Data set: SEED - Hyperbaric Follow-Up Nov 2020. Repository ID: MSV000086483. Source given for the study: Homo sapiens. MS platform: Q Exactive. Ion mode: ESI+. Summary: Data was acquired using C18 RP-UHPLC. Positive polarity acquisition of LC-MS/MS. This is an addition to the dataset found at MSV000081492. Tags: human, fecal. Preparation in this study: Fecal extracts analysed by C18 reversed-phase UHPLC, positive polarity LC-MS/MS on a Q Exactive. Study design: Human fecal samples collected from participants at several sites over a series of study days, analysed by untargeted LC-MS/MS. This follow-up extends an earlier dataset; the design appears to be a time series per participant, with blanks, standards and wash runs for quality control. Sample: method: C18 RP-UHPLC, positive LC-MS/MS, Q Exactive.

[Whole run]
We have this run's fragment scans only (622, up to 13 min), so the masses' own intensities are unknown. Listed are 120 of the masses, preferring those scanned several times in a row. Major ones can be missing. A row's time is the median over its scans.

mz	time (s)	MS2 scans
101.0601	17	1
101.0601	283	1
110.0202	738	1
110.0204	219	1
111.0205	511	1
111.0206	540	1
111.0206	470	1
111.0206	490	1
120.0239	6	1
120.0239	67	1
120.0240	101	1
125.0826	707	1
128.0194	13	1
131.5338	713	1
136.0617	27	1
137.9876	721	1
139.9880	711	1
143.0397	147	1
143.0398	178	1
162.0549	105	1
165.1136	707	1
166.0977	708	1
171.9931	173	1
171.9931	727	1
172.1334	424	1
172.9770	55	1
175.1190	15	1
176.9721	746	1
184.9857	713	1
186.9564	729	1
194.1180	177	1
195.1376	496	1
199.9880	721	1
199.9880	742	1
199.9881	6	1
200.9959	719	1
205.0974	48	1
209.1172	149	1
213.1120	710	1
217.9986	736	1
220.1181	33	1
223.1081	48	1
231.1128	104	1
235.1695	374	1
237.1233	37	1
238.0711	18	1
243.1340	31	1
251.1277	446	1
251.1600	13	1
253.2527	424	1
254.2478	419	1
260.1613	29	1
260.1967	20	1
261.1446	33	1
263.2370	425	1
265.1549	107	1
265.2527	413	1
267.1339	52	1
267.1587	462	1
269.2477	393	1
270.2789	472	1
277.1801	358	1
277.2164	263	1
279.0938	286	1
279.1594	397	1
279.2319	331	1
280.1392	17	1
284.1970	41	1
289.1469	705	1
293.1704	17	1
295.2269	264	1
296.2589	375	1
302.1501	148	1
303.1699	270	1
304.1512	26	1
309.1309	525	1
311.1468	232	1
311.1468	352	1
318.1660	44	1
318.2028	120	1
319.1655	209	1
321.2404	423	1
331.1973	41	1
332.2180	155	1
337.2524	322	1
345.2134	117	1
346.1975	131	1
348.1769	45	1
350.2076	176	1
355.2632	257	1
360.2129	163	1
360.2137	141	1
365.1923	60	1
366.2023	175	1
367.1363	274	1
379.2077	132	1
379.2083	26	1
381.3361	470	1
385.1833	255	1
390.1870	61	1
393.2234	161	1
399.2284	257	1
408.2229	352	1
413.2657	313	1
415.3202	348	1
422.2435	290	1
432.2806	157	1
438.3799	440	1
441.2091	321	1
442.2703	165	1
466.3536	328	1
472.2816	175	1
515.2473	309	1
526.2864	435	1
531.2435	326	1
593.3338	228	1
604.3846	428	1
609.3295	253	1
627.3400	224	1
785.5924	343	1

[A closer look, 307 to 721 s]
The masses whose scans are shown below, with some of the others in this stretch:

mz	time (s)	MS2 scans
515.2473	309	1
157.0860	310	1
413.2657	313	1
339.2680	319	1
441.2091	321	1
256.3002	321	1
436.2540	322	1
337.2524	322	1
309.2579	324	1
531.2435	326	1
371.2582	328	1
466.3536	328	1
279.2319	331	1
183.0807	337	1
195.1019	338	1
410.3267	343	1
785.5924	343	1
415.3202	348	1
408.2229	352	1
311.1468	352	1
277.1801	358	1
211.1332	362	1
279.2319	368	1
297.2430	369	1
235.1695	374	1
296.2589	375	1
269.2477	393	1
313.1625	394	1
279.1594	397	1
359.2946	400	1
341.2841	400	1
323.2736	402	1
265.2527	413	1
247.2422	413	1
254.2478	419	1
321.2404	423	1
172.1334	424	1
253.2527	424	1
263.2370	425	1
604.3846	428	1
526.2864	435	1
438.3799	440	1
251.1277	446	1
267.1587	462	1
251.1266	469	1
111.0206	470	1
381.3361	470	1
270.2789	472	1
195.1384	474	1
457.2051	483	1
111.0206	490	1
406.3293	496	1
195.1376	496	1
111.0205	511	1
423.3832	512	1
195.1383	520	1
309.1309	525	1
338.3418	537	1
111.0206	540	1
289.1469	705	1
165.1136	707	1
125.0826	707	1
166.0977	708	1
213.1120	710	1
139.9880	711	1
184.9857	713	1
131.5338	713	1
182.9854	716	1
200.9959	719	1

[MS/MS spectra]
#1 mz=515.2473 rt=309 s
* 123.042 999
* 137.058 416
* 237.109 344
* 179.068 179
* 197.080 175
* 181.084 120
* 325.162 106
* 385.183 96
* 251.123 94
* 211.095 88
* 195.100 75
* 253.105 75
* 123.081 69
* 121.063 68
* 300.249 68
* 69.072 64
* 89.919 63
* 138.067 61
Likely formula C23H40O11 ([M+Na]+, ion C23H40NaO11+). Confidence 0.72.
Fragment ions:
- 325.162 C15H26NaO6+ (loss of C8H14O5)
- 253.105 C11H18NaO5+
- 237.109 C11H18NaO4+
- 211.095 C9H16NaO4+
- 197.080 C8H14NaO4+
- 195.100 C9H16NaO3+
- 181.084 C8H14NaO3+
- 179.068 C8H12NaO3+
- 137.058 C6H10NaO2+
- 123.081 C8H11O+
- 123.042 C5H8NaO2+
- 121.063 C6H10NaO+

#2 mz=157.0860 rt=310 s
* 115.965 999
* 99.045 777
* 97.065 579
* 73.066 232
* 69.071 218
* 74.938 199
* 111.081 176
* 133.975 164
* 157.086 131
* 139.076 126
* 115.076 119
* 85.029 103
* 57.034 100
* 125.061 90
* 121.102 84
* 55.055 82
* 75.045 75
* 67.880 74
Composition C8H13O3+; not identified further. Confidence 0.99.
Fragment ions:
- 157.086 C8H13O3+ precursor
- 139.076 C8H11O2+ (loss of H2O)
- 125.061 C7H9O2+ (loss of CH4O)
- 115.076 C6H11O2+ (loss of C2H2O)
- 111.081 C7H11O+ (loss of CH2O2)
- 99.045 C5H7O2+ (loss of C3H6O)
- 97.065 C6H9O+ (loss of C2H4O2)
- 85.029 C4H5O2+ (loss of C4H8O)
- 75.045 C3H7O2+ (loss of C5H6O)
- 73.066 C4H9O+ (loss of C4H4O2)
- 69.071 C5H9+ (loss of C3H4O3)
- 57.034 C3H5O+ (loss of C5H8O2)
- 55.055 C4H7+ (loss of C4H6O3)
Possible structures for C8H12O3 [M+H]+ (probability):
- 4-hydroxy-6-methoxyhepta-3,5-dien-2-one, COC(C)=CC(O)=CC(C)=O 30%
- none of these 70%

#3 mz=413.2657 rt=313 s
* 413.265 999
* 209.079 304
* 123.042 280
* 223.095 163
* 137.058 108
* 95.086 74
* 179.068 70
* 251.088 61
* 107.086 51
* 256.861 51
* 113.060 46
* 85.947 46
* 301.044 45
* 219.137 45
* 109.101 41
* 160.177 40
Low-mass fragments fit 113.060 C6H9O2+, 109.101 C8H13+, 107.086 C8H11+, 95.086 C7H11+. No confident formula. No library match.

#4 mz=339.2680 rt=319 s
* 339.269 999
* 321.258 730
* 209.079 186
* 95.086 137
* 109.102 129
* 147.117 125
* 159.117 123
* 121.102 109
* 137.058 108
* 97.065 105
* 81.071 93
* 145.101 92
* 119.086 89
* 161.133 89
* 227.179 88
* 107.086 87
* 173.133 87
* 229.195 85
Ion formula probably C24H35O+. Confidence 0.56.
Fragment ions:
- 339.269 C24H35O+ precursor
- 321.258 C24H33+ (loss of H2O)
- 229.195 C17H25+ (loss of C7H10O)
- 227.179 C17H23+ (loss of C7H12O)
- 173.133 C13H17+ (loss of C11H18O)
- 161.133 C12H17+ (loss of C12H18O)
- 159.117 C12H15+ (loss of C12H20O)
- 147.117 C11H15+ (loss of C13H20O)
- 145.101 C11H13+ (loss of C13H22O)
- 121.102 C9H13+
- 119.086 C9H11+
- 109.102 C8H13+
- 107.086 C8H11+
- 97.065 C6H9O+
- 95.086 C7H11+
- 81.071 C6H9+
Possible structures for C24H34O [M+H]+ (probability):
- CC12CCC3C(CCC4CC(=C5C=CC=C5)CCC43C)C1CCC2O 37%
- none of these 63%

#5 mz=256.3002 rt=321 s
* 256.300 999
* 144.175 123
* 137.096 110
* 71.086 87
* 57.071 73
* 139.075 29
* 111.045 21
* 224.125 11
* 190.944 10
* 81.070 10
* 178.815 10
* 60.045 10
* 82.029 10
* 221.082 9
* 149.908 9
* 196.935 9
Composition C17H38N+; not identified further. Confidence 0.99. Likely class: Organonitrogen compounds.
Fragment ions:
- 256.300 C17H38N+ precursor
- 144.175 C9H22N+ (loss of C8H16)
- 71.086 C5H11+ (loss of C12H27N)
- 57.071 C4H9+ (loss of C13H29N)

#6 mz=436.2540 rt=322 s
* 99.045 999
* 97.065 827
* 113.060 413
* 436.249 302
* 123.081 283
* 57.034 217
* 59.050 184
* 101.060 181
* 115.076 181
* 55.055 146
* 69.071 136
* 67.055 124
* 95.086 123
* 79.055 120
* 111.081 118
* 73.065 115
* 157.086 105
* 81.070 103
Likely formula C20H34O9 ([M+NH4]+, ion C20H38NO9+). Confidence 0.91.
Fragment ions:
- 157.086 C8H13O3+
- 123.081 C8H11O+
- 115.076 C6H11O2+
- 113.060 C6H9O2+
- 111.081 C7H11O+
- 101.060 C5H9O2+
- 99.045 C5H7O2+
- 97.065 C6H9O+
- 95.086 C7H11+
- 81.070 C6H9+
- 79.055 C6H7+
- 73.065 C4H9O+
- 69.071 C5H9+
- 67.055 C5H7+
- 59.050 C3H7O+
- 57.034 C3H5O+
- 55.055 C4H7+

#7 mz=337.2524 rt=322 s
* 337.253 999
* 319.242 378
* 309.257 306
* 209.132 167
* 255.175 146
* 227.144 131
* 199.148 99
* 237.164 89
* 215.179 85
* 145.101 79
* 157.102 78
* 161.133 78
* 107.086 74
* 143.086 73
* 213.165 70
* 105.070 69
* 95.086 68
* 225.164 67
Composition C24H33O+; not identified further. Confidence 0.90.
Fragment ions:
- 337.253 C24H33O+ precursor
- 319.242 C24H31+ (loss of H2O)
- 255.175 C18H23O+ (loss of C6H10)
- 237.164 C18H21+ (loss of C6H12O)
- 227.144 C16H19O+ (loss of C8H14)
- 225.164 C17H21+ (loss of C7H12O)
- 215.179 C16H23+ (loss of C8H10O)
- 213.165 C16H21+ (loss of C8H12O)
- 199.148 C15H19+ (loss of C9H14O)
- 161.133 C12H17+ (loss of C12H16O)
- 157.102 C12H13+ (loss of C12H20O)
- 145.101 C11H13+ (loss of C13H20O)
- 143.086 C11H11+ (loss of C13H22O)
- 107.086 C8H11+
- 105.070 C8H9+
- 95.086 C7H11+

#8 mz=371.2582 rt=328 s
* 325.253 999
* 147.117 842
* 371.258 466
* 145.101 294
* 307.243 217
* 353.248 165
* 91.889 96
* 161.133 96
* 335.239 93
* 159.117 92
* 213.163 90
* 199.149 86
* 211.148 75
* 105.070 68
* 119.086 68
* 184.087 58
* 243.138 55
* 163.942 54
Composition C24H35O3+; not identified further. Confidence 1.00.
Fragment ions:
- 371.258 C24H35O3+ precursor
- 353.248 C24H33O2+ (loss of H2O)
- 325.253 C23H33O+ (loss of CH2O2)
- 307.243 C23H31+ (loss of CH2O2 + H2O)
- 243.138 C16H19O2+ (loss of C8H16O)
- 211.148 C16H19+ (loss of C8H16O3)
- 199.149 C15H19+ (loss of C9H16O3)
- 161.133 C12H17+
- 159.117 C12H15+
- 147.117 C11H15+
- 145.101 C11H13+
- 119.086 C9H11+
- 105.070 C8H9+

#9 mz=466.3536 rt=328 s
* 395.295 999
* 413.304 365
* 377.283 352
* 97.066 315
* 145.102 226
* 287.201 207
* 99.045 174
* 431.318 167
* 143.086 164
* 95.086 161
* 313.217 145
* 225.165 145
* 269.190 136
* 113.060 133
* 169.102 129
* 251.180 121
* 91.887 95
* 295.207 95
Likely formula C27H44O5 ([M+NH4]+, ion C27H48NO5+). Confidence 0.93. Likely class: Steroids and steroid derivatives.
Fragment ions:
- 431.318 C27H43O4+ (loss of H2O + NH3)
- 395.295 C27H39O2+
- 251.180 C19H23+
- 225.165 C17H21+
- 169.102 C13H13+
- 145.102 C11H13+
- 143.086 C11H11+
- 113.060 C6H9O2+
- 99.045 C5H7O2+
- 97.066 C6H9O+
- 95.086 C7H11+
Possible structures for C27H44O5 [M+NH4]+ (probability):
- 3alpha,12alpha-Dihydroxy-7-oxo-5beta-cholestan-26-oic acid, CC(CCCC(C)C1CCC2C3C(=O)CC4CC(O)CCC4(C)C3CC(O)C12C)C(=O)O 8%
- CC(C)CC1(O)CC(C)C2C1C(=O)C1C3C(O)C(O)C4CC(O)CCC4(C)C3CCC12C 4%
- C=CCC1C(O)C2C(CC(O)C3(C)C(C(C)CCC(=O)O)CCC23)C2(C)CCC(O)CC12 3%
- none of these 85%

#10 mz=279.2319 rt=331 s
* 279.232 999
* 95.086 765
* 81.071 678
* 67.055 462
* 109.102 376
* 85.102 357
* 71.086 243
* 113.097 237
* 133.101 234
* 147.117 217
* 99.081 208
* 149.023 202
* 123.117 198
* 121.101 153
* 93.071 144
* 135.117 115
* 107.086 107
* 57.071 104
Composition C18H31O2+; not identified further. Confidence 1.00. Likely class: Fatty Acyls.
Fragment ions:
- 279.232 C18H31O2+ precursor
- 147.117 C11H15+ (loss of C7H16O2)
- 135.117 C10H15+ (loss of C8H16O2)
- 133.101 C10H13+ (loss of C8H18O2)
- 123.117 C9H15+ (loss of C9H16O2)
- 121.101 C9H13+ (loss of C9H18O2)
- 113.097 C7H13O+ (loss of C11H18O)
- 109.102 C8H13+ (loss of C10H18O2)
- 107.086 C8H11+ (loss of C10H20O2)
- 99.081 C6H11O+ (loss of C12H20O)
- 95.086 C7H11+ (loss of C11H20O2)
- 93.071 C7H9+ (loss of C11H22O2)
- 85.102 C6H13+ (loss of C12H18O2)
- 81.071 C6H9+ (loss of C12H22O2)
- 71.086 C5H11+
- 67.055 C5H7+
- 57.071 C4H9+

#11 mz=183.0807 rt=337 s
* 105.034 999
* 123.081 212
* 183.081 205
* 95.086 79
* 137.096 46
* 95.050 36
Composition C13H11O+; not identified further. Confidence 1.00. Likely class: Benzene and substituted derivatives.
Fragment ions:
- 183.081 C13H11O+ precursor
- 105.034 C7H5O+ (loss of C6H6)

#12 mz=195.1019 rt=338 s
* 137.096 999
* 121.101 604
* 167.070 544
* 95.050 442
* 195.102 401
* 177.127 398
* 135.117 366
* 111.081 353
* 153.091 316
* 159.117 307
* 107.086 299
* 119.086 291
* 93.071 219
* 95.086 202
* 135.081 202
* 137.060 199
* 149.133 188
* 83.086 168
Composition C11H15O3+; not identified further. Confidence 1.00.
Fragment ions:
- 195.102 C11H15O3+ precursor
- 167.070 C9H11O3+ (loss of C2H4)
- 153.091 C9H13O2+ (loss of C2H2O)
- 137.096 C9H13O+ (loss of C2H2O2)
- 137.060 C8H9O2+ (loss of C3H6O)
- 135.081 C9H11O+ (loss of C2H4O2)
- 121.101 C9H13+ (loss of C2H2O3)
- 119.086 C9H11+ (loss of C2H4O3)
- 111.081 C7H11O+ (loss of C4H4O2)
- 107.086 C8H11+ (loss of C3H4O3)
- 95.086 C7H11+ (loss of C4H4O3)
- 95.050 C6H7O+ (loss of C5H8O2)
- 93.071 C7H9+ (loss of C4H6O3)
- 83.086 C6H11+ (loss of C5H4O3)

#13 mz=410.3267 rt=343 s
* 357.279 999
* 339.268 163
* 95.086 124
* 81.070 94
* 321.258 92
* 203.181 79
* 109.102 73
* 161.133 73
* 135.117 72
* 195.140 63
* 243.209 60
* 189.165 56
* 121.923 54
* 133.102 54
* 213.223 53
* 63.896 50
[M+NH4]+ of C24H40O4; probably Hyodeoxycholic acid, CC(CCC(=O)O)C1CCC2C3CC(O)C4CC(O)CCC4(C)C3CCC12C or a near isomer. Confidence 0.82. Likely class: Steroids and steroid derivatives.
Fragment ions:
- 357.279 C24H37O2+ (loss of 2 H2O + NH3)
- 321.258 C24H33+
- 213.223 C14H29O+ (loss of C10H15NO3)
- 203.181 C15H23+
- 189.165 C14H21+
- 161.133 C12H17+
- 135.117 C10H15+
- 133.102 C10H13+
- 109.102 C8H13+
- 95.086 C7H11+
- 81.070 C6H9+
Possible structures for C24H40O4 [M+NH4]+ (probability):
- Hyodeoxycholic acid, CC(CCC(=O)O)C1CCC2C3CC(O)C4CC(O)CCC4(C)C3CCC12C 35%
- CC(CCC(=O)O)C1CCC2C3CCC4CC(O)CCC4(C)C3C(O)CC12C 8%
- 1beta,3alpha-Dihydroxy-5beta-cholan-24-oic Acid, CC(CCC(=O)O)C1CCC2C3CCC4CC(O)CC(O)C4(C)C3CCC12C 7%
- Deoxycholic acid, CC(CCC(=O)O)C1CCC2C3CCC4CC(O)CCC4(C)C3CC(O)C12C 6%
- ChenoDeoxyCholic acid, CC(CCC(=O)O)C1CCC2C3C(O)CC4CC(O)CCC4(C)C3CCC12C 6%
- none of these 38%

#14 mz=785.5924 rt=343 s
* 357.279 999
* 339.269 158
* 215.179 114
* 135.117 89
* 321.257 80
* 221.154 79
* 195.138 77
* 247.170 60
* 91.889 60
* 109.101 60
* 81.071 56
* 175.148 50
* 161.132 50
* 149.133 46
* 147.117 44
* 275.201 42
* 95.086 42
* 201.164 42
Comes out with scan 13, and the two masses fit one molecule, C24H40O4, as [M+NH4]+ there and [2M+H]+ here. The ion is then C48H81O8+.
Fragment ions:
- 357.279 C24H37O2+
- 339.269 C24H35O+
- 275.201 C18H27O2+
- 247.170 C16H23O2+
- 221.154 C14H21O2+
- 215.179 C16H23+
- 201.164 C15H21+
- 195.138 C12H19O2+
- 175.148 C13H19+
- 149.133 C11H17+
- 147.117 C11H15+
- 135.117 C10H15+
- 109.101 C8H13+
- 95.086 C7H11+
- 81.071 C6H9+

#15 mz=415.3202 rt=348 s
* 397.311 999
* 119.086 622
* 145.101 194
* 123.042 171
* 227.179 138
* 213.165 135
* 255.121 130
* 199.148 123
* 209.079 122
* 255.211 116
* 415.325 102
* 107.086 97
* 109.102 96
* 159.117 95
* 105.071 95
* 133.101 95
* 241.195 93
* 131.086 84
Composition C27H43O3+; not identified further. Confidence 1.00. Likely class: Steroids and steroid derivatives.
Fragment ions:
- 415.325 C27H43O3+ precursor
- 397.311 C27H41O2+ (loss of H2O)
- 255.211 C19H27+ (loss of C8H16O3)
- 241.195 C18H25+ (loss of C9H18O3)
- 227.179 C17H23+ (loss of C10H20O3)
- 213.165 C16H21+
- 199.148 C15H19+
- 159.117 C12H15+
- 145.101 C11H13+
- 133.101 C10H13+
- 131.086 C10H11+
- 119.086 C9H11+
- 109.102 C8H13+
- 107.086 C8H11+
- 105.071 C8H9+

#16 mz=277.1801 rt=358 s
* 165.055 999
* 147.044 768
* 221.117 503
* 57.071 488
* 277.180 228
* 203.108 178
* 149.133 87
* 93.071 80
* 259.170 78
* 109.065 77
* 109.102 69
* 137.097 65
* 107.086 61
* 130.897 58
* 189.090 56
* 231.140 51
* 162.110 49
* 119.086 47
Composition C17H25O3+; not identified further. Confidence 1.00. Likely class: Cinnamic acids and derivatives.
Fragment ions:
- 277.180 C17H25O3+ precursor
- 259.170 C17H23O2+ (loss of H2O)
- 221.117 C13H17O3+ (loss of C4H8)
- 203.108 C13H15O2+ (loss of C4H10O)
- 165.055 C9H9O3+ (loss of C8H16)
- 149.133 C11H17+ (loss of C6H8O3)
- 147.044 C9H7O2+ (loss of C8H18O)
- 137.097 C9H13O+ (loss of C8H12O2)
- 119.086 C9H11+ (loss of C8H14O3)
- 109.102 C8H13+ (loss of C9H12O3)
- 109.065 C7H9O+ (loss of C10H16O2)
- 107.086 C8H11+ (loss of C9H14O3)
- 93.071 C7H9+ (loss of C10H16O3)
- 57.071 C4H9+

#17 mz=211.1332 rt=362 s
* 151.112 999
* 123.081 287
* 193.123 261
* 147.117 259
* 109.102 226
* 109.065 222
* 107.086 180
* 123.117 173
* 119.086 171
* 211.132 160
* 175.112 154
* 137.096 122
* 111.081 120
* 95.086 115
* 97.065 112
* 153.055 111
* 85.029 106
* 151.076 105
Likely formula C12H18O3 ([M+H]+, ion C12H19O3+). Confidence 0.84.
Fragment ions:
- 211.132 C12H19O3+ precursor
- 193.123 C12H17O2+ (loss of H2O)
- 175.112 C12H15O+ (loss of 2 H2O)
- 153.055 C8H9O3+ (loss of C4H10)
- 151.112 C10H15O+ (loss of C2H4O2)
- 151.076 C9H11O2+ (loss of C3H8O)
- 147.117 C11H15+ (loss of CH2O2 + H2O)
- 137.096 C9H13O+ (loss of C3H6O2)
- 123.117 C9H15+ (loss of C3H4O3)
- 123.081 C8H11O+ (loss of C4H8O2)
- 119.086 C9H11+ (loss of C3H8O3)
- 111.081 C7H11O+ (loss of C5H8O2)
- 109.102 C8H13+ (loss of C4H6O3)
- 109.065 C7H9O+ (loss of C5H10O2)
- 107.086 C8H11+ (loss of C4H8O3)
- 97.065 C6H9O+ (loss of C6H10O2)
- 95.086 C7H11+ (loss of C5H8O3)
- 85.029 C4H5O2+ (loss of C8H14O)

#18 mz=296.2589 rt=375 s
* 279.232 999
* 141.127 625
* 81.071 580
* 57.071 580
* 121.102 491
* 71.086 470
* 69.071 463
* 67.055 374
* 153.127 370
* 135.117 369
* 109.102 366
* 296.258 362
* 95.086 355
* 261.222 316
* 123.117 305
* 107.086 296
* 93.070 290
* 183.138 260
Composition C18H34NO2+; not identified further. Confidence 1.00.
Fragment ions:
- 296.258 C18H34NO2+ precursor
- 279.232 C18H31O2+ (loss of NH3)
- 261.222 C18H29O+ (loss of H2O + NH3)
- 183.138 C11H19O2+ (loss of C7H15N)
- 153.127 C10H17O+ (loss of C8H17NO)
- 141.127 C9H17O+ (loss of C9H17NO)
- 135.117 C10H15+ (loss of C8H19NO2)
- 123.117 C9H15+ (loss of C9H19NO2)
- 121.102 C9H13+ (loss of C9H21NO2)
- 109.102 C8H13+ (loss of C10H21NO2)
- 107.086 C8H11+ (loss of C10H23NO2)
- 95.086 C7H11+
- 93.070 C7H9+
- 81.071 C6H9+
- 71.086 C5H11+
- 69.071 C5H9+
- 67.055 C5H7+
- 57.071 C4H9+

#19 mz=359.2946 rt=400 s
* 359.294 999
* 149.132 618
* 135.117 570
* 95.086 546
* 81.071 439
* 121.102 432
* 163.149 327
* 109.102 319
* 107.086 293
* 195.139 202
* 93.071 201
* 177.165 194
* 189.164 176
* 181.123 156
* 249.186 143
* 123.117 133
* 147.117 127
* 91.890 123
Tentatively Lithocholic acid, CC(CCC(=O)O)C1CCC2C3CCC4CC(O)CCC4(C)C3CCC12C (C24H40O3, [M+H-H2O]+). Confidence 0.60. Likely class: Steroids and steroid derivatives.
Fragment ions:
- 359.294 C24H39O2+ precursor
- 249.186 C16H25O2+ (loss of C8H14)
- 195.139 C12H19O2+ (loss of C12H20)
- 189.164 C14H21+ (loss of C10H18O2)
- 181.123 C11H17O2+ (loss of C13H22)
- 177.165 C13H21+ (loss of C11H18O2)
- 163.149 C12H19+ (loss of C12H20O2)
- 149.132 C11H17+
- 147.117 C11H15+
- 135.117 C10H15+
- 123.117 C9H15+
- 121.102 C9H13+
- 109.102 C8H13+
- 107.086 C8H11+
- 95.086 C7H11+
- 93.071 C7H9+
- 81.071 C6H9+
Possible structures for C24H40O3 [M+H-H2O]+ (probability):
- Lithocholic acid, CC(CCC(=O)O)C1CCC2C3CCC4CC(O)CCC4(C)C3CCC12C 60%
- CC(CCC(=O)O)C1CCC2C3CCC4CCCC(O)C4(C)C3CCC12C 4%
- 7alpha-Hydroxy-5beta-cholan-24-oic Acid, CC(CCC(=O)O)C1CCC2C3C(O)CC4CCCCC4(C)C3CCC12C 3%
- none of these 33%

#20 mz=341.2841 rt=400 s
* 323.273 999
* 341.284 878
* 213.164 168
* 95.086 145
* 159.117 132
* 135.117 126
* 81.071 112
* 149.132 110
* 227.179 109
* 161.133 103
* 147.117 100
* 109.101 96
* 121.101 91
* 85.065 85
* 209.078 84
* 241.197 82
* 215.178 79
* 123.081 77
Elutes with scan 19, and the two masses fit one molecule, C24H40O3, as [M+H-H2O]+ there and [M+H-2H2O]+ here. The ion is then C24H37O+.
Fragment ions:
- 341.284 C24H37O+ precursor
- 323.273 C24H35+ (loss of H2O)
- 213.164 C16H21+ (loss of C8H16O)
- 161.133 C12H17+ (loss of C12H20O)
- 159.117 C12H15+ (loss of C12H22O)
- 149.132 C11H17+ (loss of C13H20O)
- 147.117 C11H15+ (loss of C13H22O)
- 135.117 C10H15+
- 123.081 C8H11O+
- 121.101 C9H13+
- 109.101 C8H13+
- 95.086 C7H11+
- 85.065 C5H9O+
- 81.071 C6H9+

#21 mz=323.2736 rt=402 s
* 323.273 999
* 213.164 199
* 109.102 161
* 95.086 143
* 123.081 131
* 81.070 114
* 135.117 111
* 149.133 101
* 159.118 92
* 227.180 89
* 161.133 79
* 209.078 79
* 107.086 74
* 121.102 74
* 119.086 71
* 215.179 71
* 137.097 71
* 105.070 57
Composition C24H35+; not identified further. Confidence 0.94.
Fragment ions:
- 323.273 C24H35+ precursor
- 227.180 C17H23+ (loss of C7H12)
- 215.179 C16H23+ (loss of C8H12)
- 213.164 C16H21+ (loss of C8H14)
- 161.133 C12H17+ (loss of C12H18)
- 159.118 C12H15+ (loss of C12H20)
- 149.133 C11H17+ (loss of C13H18)
- 135.117 C10H15+ (loss of C14H20)
- 121.102 C9H13+
- 119.086 C9H11+
- 109.102 C8H13+
- 107.086 C8H11+
- 105.070 C8H9+
- 95.086 C7H11+
- 81.070 C6H9+

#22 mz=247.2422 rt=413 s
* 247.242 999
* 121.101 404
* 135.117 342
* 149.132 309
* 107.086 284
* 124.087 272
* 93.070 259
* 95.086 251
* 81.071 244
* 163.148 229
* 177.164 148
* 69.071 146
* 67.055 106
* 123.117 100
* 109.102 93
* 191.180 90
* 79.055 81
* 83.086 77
Composition C18H31+; not identified further. Confidence 1.00.
Fragment ions:
- 247.242 C18H31+ precursor
- 191.180 C14H23+ (loss of C4H8)
- 177.164 C13H21+ (loss of C5H10)
- 163.148 C12H19+ (loss of C6H12)
- 149.132 C11H17+ (loss of C7H14)
- 135.117 C10H15+ (loss of C8H16)
- 123.117 C9H15+ (loss of C9H16)
- 121.101 C9H13+ (loss of C9H18)
- 109.102 C8H13+ (loss of C10H18)
- 107.086 C8H11+ (loss of C10H20)
- 95.086 C7H11+ (loss of C11H20)
- 93.070 C7H9+ (loss of C11H22)
- 83.086 C6H11+ (loss of C12H20)
- 81.071 C6H9+ (loss of C12H22)
- 79.055 C6H7+ (loss of C12H24)
- 69.071 C5H9+ (loss of C13H22)
- 67.055 C5H7+ (loss of C13H24)

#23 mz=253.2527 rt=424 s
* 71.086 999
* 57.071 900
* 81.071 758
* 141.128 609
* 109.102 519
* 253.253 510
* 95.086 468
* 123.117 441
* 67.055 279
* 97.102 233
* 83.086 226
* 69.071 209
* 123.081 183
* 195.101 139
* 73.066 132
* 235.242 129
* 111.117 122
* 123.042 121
Composition C17H33O+; not identified further. Confidence 1.00. Likely class: Fatty Acyls.
Fragment ions:
- 253.253 C17H33O+ precursor
- 235.242 C17H31+ (loss of H2O)
- 141.128 C9H17O+ (loss of C8H16)
- 123.117 C9H15+ (loss of C8H18O)
- 111.117 C8H15+ (loss of C9H18O)
- 109.102 C8H13+ (loss of C9H20O)
- 97.102 C7H13+ (loss of C10H20O)
- 95.086 C7H11+ (loss of C10H22O)
- 83.086 C6H11+ (loss of C11H22O)
- 81.071 C6H9+ (loss of C11H24O)
- 73.066 C4H9O+ (loss of C13H24)
- 71.086 C5H11+ (loss of C12H22O)
- 69.071 C5H9+ (loss of C12H24O)
- 67.055 C5H7+ (loss of C12H26O)
- 57.071 C4H9+ (loss of C13H24O)

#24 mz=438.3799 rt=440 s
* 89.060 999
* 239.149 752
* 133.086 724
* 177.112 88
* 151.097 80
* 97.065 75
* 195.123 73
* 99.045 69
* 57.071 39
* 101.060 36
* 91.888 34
Likely formula C23H48O6 ([M+NH4]+, ion C23H52NO6+). Confidence 0.95. Likely class: Organooxygen compounds.
Fragment ions:
- 239.149 C10H23O6+ (loss of C13H29N)
- 195.123 C8H19O5+
- 151.097 C6H15O4+
- 99.045 C5H7O2+
- 97.065 C6H9O+
Possible structures for C23H48O6 [M+NH4]+ (probability):
- 2-[2-[2-[2-(2-tridecoxyethoxy)ethoxy]ethoxy]ethoxy]ethanol, CCCCCCCCCCCCCOCCOCCOCCOCCOCCO 22%
- CCCCCCCCCCCC(C)OCCOCCOCCOCCOCCO (in silico) 5%
- none of these 73%

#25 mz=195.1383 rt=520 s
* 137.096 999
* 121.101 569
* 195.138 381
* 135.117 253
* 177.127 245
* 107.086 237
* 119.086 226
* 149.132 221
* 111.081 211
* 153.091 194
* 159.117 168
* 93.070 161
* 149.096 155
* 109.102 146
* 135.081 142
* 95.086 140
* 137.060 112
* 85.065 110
Composition C12H19O2+; not identified further. A better scan would help confirm this. Confidence 0.92.
Fragment ions:
- 195.138 C12H19O2+ precursor
- 177.127 C12H17O+ (loss of H2O)
- 159.117 C12H15+ (loss of 2 H2O)
- 153.091 C9H13O2+ (loss of C3H6)
- 149.132 C11H17+ (loss of CH2O2)
- 149.096 C10H13O+ (loss of C2H6O)
- 137.096 C9H13O+ (loss of C3H6O)
- 137.060 C8H9O2+ (loss of C4H10)
- 135.117 C10H15+ (loss of C2H4O2)
- 135.081 C9H11O+ (loss of C3H8O)
- 121.101 C9H13+ (loss of C3H6O2)
- 119.086 C9H11+ (loss of C3H8O2)
- 111.081 C7H11O+ (loss of C5H8O)
- 109.102 C8H13+ (loss of C4H6O2)
- 107.086 C8H11+ (loss of C4H8O2)
- 95.086 C7H11+ (loss of C5H8O2)
- 93.070 C7H9+ (loss of C5H10O2)
- 85.065 C5H9O+ (loss of C7H10O)
Possible structures for C12H18O2 [M+H]+ (probability):
- 3,4,4-trimethyl-5-(2-oxopropyl)cyclohex-2-en-1-one, CC(=O)CC1CC(=O)C=C(C)C1(C)C 9%
- 7,7-dimethyl-1-(2-oxopropyl)bicyclo[2.2.1]heptan-2-one, CC(=O)CC12CCC(CC1=O)C2(C)C 6%
- none of these 85%

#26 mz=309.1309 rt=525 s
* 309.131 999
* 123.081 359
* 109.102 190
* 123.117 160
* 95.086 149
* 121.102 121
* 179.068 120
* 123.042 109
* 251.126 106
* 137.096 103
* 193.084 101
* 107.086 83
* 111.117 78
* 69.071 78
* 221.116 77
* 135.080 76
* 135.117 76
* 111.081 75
Ion formula probably C14H22NaO6+. Confidence 0.80.
Fragment ions:
- 309.131 C14H22NaO6+ precursor
- 251.126 C12H20NaO4+ (loss of C2H2O2)
- 221.116 C11H18NaO3+ (loss of C3H4O3)
- 193.084 C9H14NaO3+ (loss of C5H8O3)
- 179.068 C8H12NaO3+ (loss of C6H10O3)
- 137.096 C9H13O+ (loss of C5H9NaO5)
- 135.117 C10H15+ (loss of C4H7NaO6)
- 135.080 C9H11O+ (loss of C5H11NaO5)
- 123.117 C9H15+ (loss of C5H7NaO6)
- 123.081 C8H11O+ (loss of C6H11NaO5)
- 123.042 C5H8NaO2+ (loss of C9H14O4)
- 121.102 C9H13+ (loss of C5H9NaO6)
- 111.117 C8H15+ (loss of C6H7NaO6)
- 111.081 C7H11O+ (loss of C7H11NaO5)
- 109.102 C8H13+
- 107.086 C8H11+
- 95.086 C7H11+
- 69.071 C5H9+

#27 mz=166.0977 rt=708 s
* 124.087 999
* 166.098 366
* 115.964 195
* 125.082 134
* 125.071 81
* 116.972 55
Likely formula C8H11N3O ([M+H]+, ion C8H12N3O+). Confidence 0.95. Likely class: Organonitrogen compounds.
Fragment ions:
- 166.098 C8H12N3O+ precursor
- 125.071 C6H9N2O+ (loss of C2H3N)
- 124.087 C6H10N3+ (loss of C2H2O)
Possible structures for C8H11N3O [M+H]+ (probability):
- N-(4,6-dimethylpyrimidin-2-yl)acetamide, CC(=O)Nc1nc(C)cc(C)n1 5%
- N-(2,5-dimethylpyrimidin-4-yl)acetamide, CC(=O)Nc1nc(C)ncc1C (in silico) 5%
- none of these 90%

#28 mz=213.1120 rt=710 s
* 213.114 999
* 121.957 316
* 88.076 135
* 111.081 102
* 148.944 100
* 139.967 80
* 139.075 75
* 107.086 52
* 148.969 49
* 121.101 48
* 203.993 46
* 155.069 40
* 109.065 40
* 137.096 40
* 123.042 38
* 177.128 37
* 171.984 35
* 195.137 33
Ion formula probably C11H17O4+. This spectrum alone may not be enough to confirm it.

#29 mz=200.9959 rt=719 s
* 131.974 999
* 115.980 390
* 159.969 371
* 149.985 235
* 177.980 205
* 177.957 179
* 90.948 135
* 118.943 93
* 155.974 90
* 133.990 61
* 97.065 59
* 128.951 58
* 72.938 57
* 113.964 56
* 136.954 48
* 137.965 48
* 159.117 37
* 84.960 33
Likely inorganic or metal-containing ion. Confidence 0.80.

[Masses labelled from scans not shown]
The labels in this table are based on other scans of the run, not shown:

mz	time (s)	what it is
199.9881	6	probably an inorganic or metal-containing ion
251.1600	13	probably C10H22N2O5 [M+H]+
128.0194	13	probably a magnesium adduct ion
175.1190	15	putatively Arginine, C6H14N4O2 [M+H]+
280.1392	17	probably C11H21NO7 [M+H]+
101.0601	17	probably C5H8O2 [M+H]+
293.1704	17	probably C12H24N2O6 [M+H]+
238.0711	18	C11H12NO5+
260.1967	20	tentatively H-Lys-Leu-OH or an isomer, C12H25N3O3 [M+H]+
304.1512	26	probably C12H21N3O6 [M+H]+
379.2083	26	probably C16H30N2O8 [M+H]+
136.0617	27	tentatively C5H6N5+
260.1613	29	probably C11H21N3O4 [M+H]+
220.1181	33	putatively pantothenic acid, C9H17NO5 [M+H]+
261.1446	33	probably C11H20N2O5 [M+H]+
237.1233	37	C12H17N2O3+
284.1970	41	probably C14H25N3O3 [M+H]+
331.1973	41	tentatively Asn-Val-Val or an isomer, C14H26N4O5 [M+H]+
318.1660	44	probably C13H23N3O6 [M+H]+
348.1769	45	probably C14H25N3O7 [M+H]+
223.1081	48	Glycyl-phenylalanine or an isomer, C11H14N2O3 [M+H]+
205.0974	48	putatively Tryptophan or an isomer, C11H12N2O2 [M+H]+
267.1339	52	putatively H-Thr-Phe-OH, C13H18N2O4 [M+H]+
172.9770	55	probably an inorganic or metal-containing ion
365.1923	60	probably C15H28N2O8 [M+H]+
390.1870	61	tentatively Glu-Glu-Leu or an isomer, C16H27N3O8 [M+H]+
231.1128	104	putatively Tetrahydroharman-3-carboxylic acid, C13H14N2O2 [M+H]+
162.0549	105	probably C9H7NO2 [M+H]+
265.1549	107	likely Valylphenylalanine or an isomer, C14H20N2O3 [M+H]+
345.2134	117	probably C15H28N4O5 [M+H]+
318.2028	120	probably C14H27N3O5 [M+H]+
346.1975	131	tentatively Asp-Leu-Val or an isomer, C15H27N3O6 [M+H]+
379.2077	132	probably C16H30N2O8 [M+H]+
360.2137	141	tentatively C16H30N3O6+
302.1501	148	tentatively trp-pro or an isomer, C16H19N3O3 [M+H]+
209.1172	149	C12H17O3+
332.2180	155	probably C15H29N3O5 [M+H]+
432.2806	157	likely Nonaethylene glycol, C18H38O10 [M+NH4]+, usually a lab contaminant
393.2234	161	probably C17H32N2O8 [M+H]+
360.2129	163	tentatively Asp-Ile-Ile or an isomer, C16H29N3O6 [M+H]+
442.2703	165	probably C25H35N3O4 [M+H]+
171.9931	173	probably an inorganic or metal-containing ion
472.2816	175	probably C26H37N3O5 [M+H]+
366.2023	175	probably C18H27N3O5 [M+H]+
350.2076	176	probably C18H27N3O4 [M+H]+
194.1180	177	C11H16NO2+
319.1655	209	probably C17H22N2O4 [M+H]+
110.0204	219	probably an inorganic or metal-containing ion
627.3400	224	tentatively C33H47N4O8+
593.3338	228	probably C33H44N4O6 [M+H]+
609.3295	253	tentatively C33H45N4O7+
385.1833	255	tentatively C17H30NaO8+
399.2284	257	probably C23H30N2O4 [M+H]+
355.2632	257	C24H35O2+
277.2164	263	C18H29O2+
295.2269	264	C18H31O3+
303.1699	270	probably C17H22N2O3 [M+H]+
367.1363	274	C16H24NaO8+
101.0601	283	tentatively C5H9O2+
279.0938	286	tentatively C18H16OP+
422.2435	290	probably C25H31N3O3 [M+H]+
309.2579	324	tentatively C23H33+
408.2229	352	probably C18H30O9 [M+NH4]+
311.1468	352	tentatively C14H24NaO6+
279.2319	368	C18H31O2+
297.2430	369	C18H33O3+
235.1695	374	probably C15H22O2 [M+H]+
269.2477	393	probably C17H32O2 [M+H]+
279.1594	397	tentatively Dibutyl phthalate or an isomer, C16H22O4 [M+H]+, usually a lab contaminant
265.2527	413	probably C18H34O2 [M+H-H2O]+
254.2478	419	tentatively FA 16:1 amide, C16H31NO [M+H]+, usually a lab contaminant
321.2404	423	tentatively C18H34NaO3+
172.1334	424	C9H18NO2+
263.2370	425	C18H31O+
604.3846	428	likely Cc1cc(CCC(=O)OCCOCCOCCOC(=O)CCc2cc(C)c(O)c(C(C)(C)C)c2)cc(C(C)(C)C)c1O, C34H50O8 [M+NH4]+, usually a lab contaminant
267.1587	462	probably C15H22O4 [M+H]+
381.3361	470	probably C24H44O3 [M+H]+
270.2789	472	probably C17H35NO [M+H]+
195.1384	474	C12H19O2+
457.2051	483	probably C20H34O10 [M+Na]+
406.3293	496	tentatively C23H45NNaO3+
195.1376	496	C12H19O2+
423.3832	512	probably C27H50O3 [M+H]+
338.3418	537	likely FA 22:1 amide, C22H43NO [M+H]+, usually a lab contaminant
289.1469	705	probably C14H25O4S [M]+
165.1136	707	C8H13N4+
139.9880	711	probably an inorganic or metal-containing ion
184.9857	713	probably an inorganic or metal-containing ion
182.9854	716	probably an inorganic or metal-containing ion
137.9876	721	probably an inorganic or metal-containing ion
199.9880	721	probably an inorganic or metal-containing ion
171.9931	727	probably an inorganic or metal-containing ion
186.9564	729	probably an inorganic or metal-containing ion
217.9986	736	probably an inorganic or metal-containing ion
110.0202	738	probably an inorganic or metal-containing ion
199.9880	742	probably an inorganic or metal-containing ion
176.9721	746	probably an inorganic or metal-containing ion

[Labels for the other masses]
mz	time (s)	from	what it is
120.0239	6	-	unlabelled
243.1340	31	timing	probably [M+H-NH3]+ of the molecule that gives 260.1613 (C11H21N3O4)
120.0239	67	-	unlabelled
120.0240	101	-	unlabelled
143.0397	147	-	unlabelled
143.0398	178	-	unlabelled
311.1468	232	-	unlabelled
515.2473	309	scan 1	probably C23H40O11 [M+Na]+
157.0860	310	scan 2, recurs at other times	C8H13O3+ (perhaps background, or a peak's tail)
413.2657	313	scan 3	unlabelled
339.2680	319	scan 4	tentatively C24H35O+
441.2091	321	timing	probably [M+Na]+ of the molecule that gives 436.2540 (C20H34O9)
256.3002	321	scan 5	C17H38N+
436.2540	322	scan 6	probably C20H34O9 [M+NH4]+
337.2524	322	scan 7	C24H33O+
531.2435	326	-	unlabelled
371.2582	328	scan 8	C24H35O3+
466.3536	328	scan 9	probably C27H44O5 [M+NH4]+
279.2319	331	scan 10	C18H31O2+
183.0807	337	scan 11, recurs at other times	C13H11O+ (perhaps background, or a peak's tail)
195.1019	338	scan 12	C11H15O3+
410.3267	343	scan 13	likely Hyodeoxycholic acid or an isomer, C24H40O4 [M+NH4]+
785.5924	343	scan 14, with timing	probably [2M+H]+ of the molecule that gives 410.3267 (likely Hyodeoxycholic acid or an isomer)
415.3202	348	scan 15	C27H43O3+
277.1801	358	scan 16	C17H25O3+
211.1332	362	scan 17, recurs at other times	probably C12H18O3 [M+H]+ (perhaps background, or a peak's tail)
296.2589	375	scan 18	C18H34NO2+
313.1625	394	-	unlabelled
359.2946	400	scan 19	tentatively Lithocholic acid, C24H40O3 [M+H-H2O]+
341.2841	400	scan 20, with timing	probably [M+H-2H2O]+ of the molecule that gives 359.2946 (tentatively Lithocholic acid)
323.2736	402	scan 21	C24H35+
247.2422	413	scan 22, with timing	probably [M+H-2H2O]+ of the molecule that gives 265.2527 (C18H34O2)
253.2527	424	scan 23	C17H33O+
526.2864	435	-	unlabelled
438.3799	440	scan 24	probably C23H48O6 [M+NH4]+
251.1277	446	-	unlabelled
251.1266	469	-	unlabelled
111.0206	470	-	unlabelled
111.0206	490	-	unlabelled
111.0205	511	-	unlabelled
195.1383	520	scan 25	probably C12H19O2+
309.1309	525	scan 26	tentatively C14H22NaO6+
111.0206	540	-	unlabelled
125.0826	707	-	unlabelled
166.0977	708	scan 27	probably C8H11N3O [M+H]+
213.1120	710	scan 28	tentatively C11H17O4+
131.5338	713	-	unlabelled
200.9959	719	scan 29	probably an inorganic or metal-containing ion

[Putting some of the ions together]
- At 29 s, 2 masses probably come from one molecule, C11H21N3O4: 260.1613 [M+H]+ and 243.1340 [M+H-NH3]+.
- At 322 s, 2 masses probably come from one molecule, C20H34O9: 436.2540 [M+NH4]+ and 441.2091 [M+Na]+.
- At 343 s, 2 masses probably come from one molecule, likely Hyodeoxycholic acid or an isomer (C24H40O4): 410.3267 [M+NH4]+ and 785.5924 [2M+H]+.
- At 400 s, 2 masses probably come from one molecule, tentatively Lithocholic acid (C24H40O3): 359.2946 [M+H-H2O]+ and 341.2841 [M+H-2H2O]+.
- At 413 s, 2 masses probably come from one molecule, C18H34O2: 265.2527 [M+H-H2O]+ and 247.2422 [M+H-2H2O]+.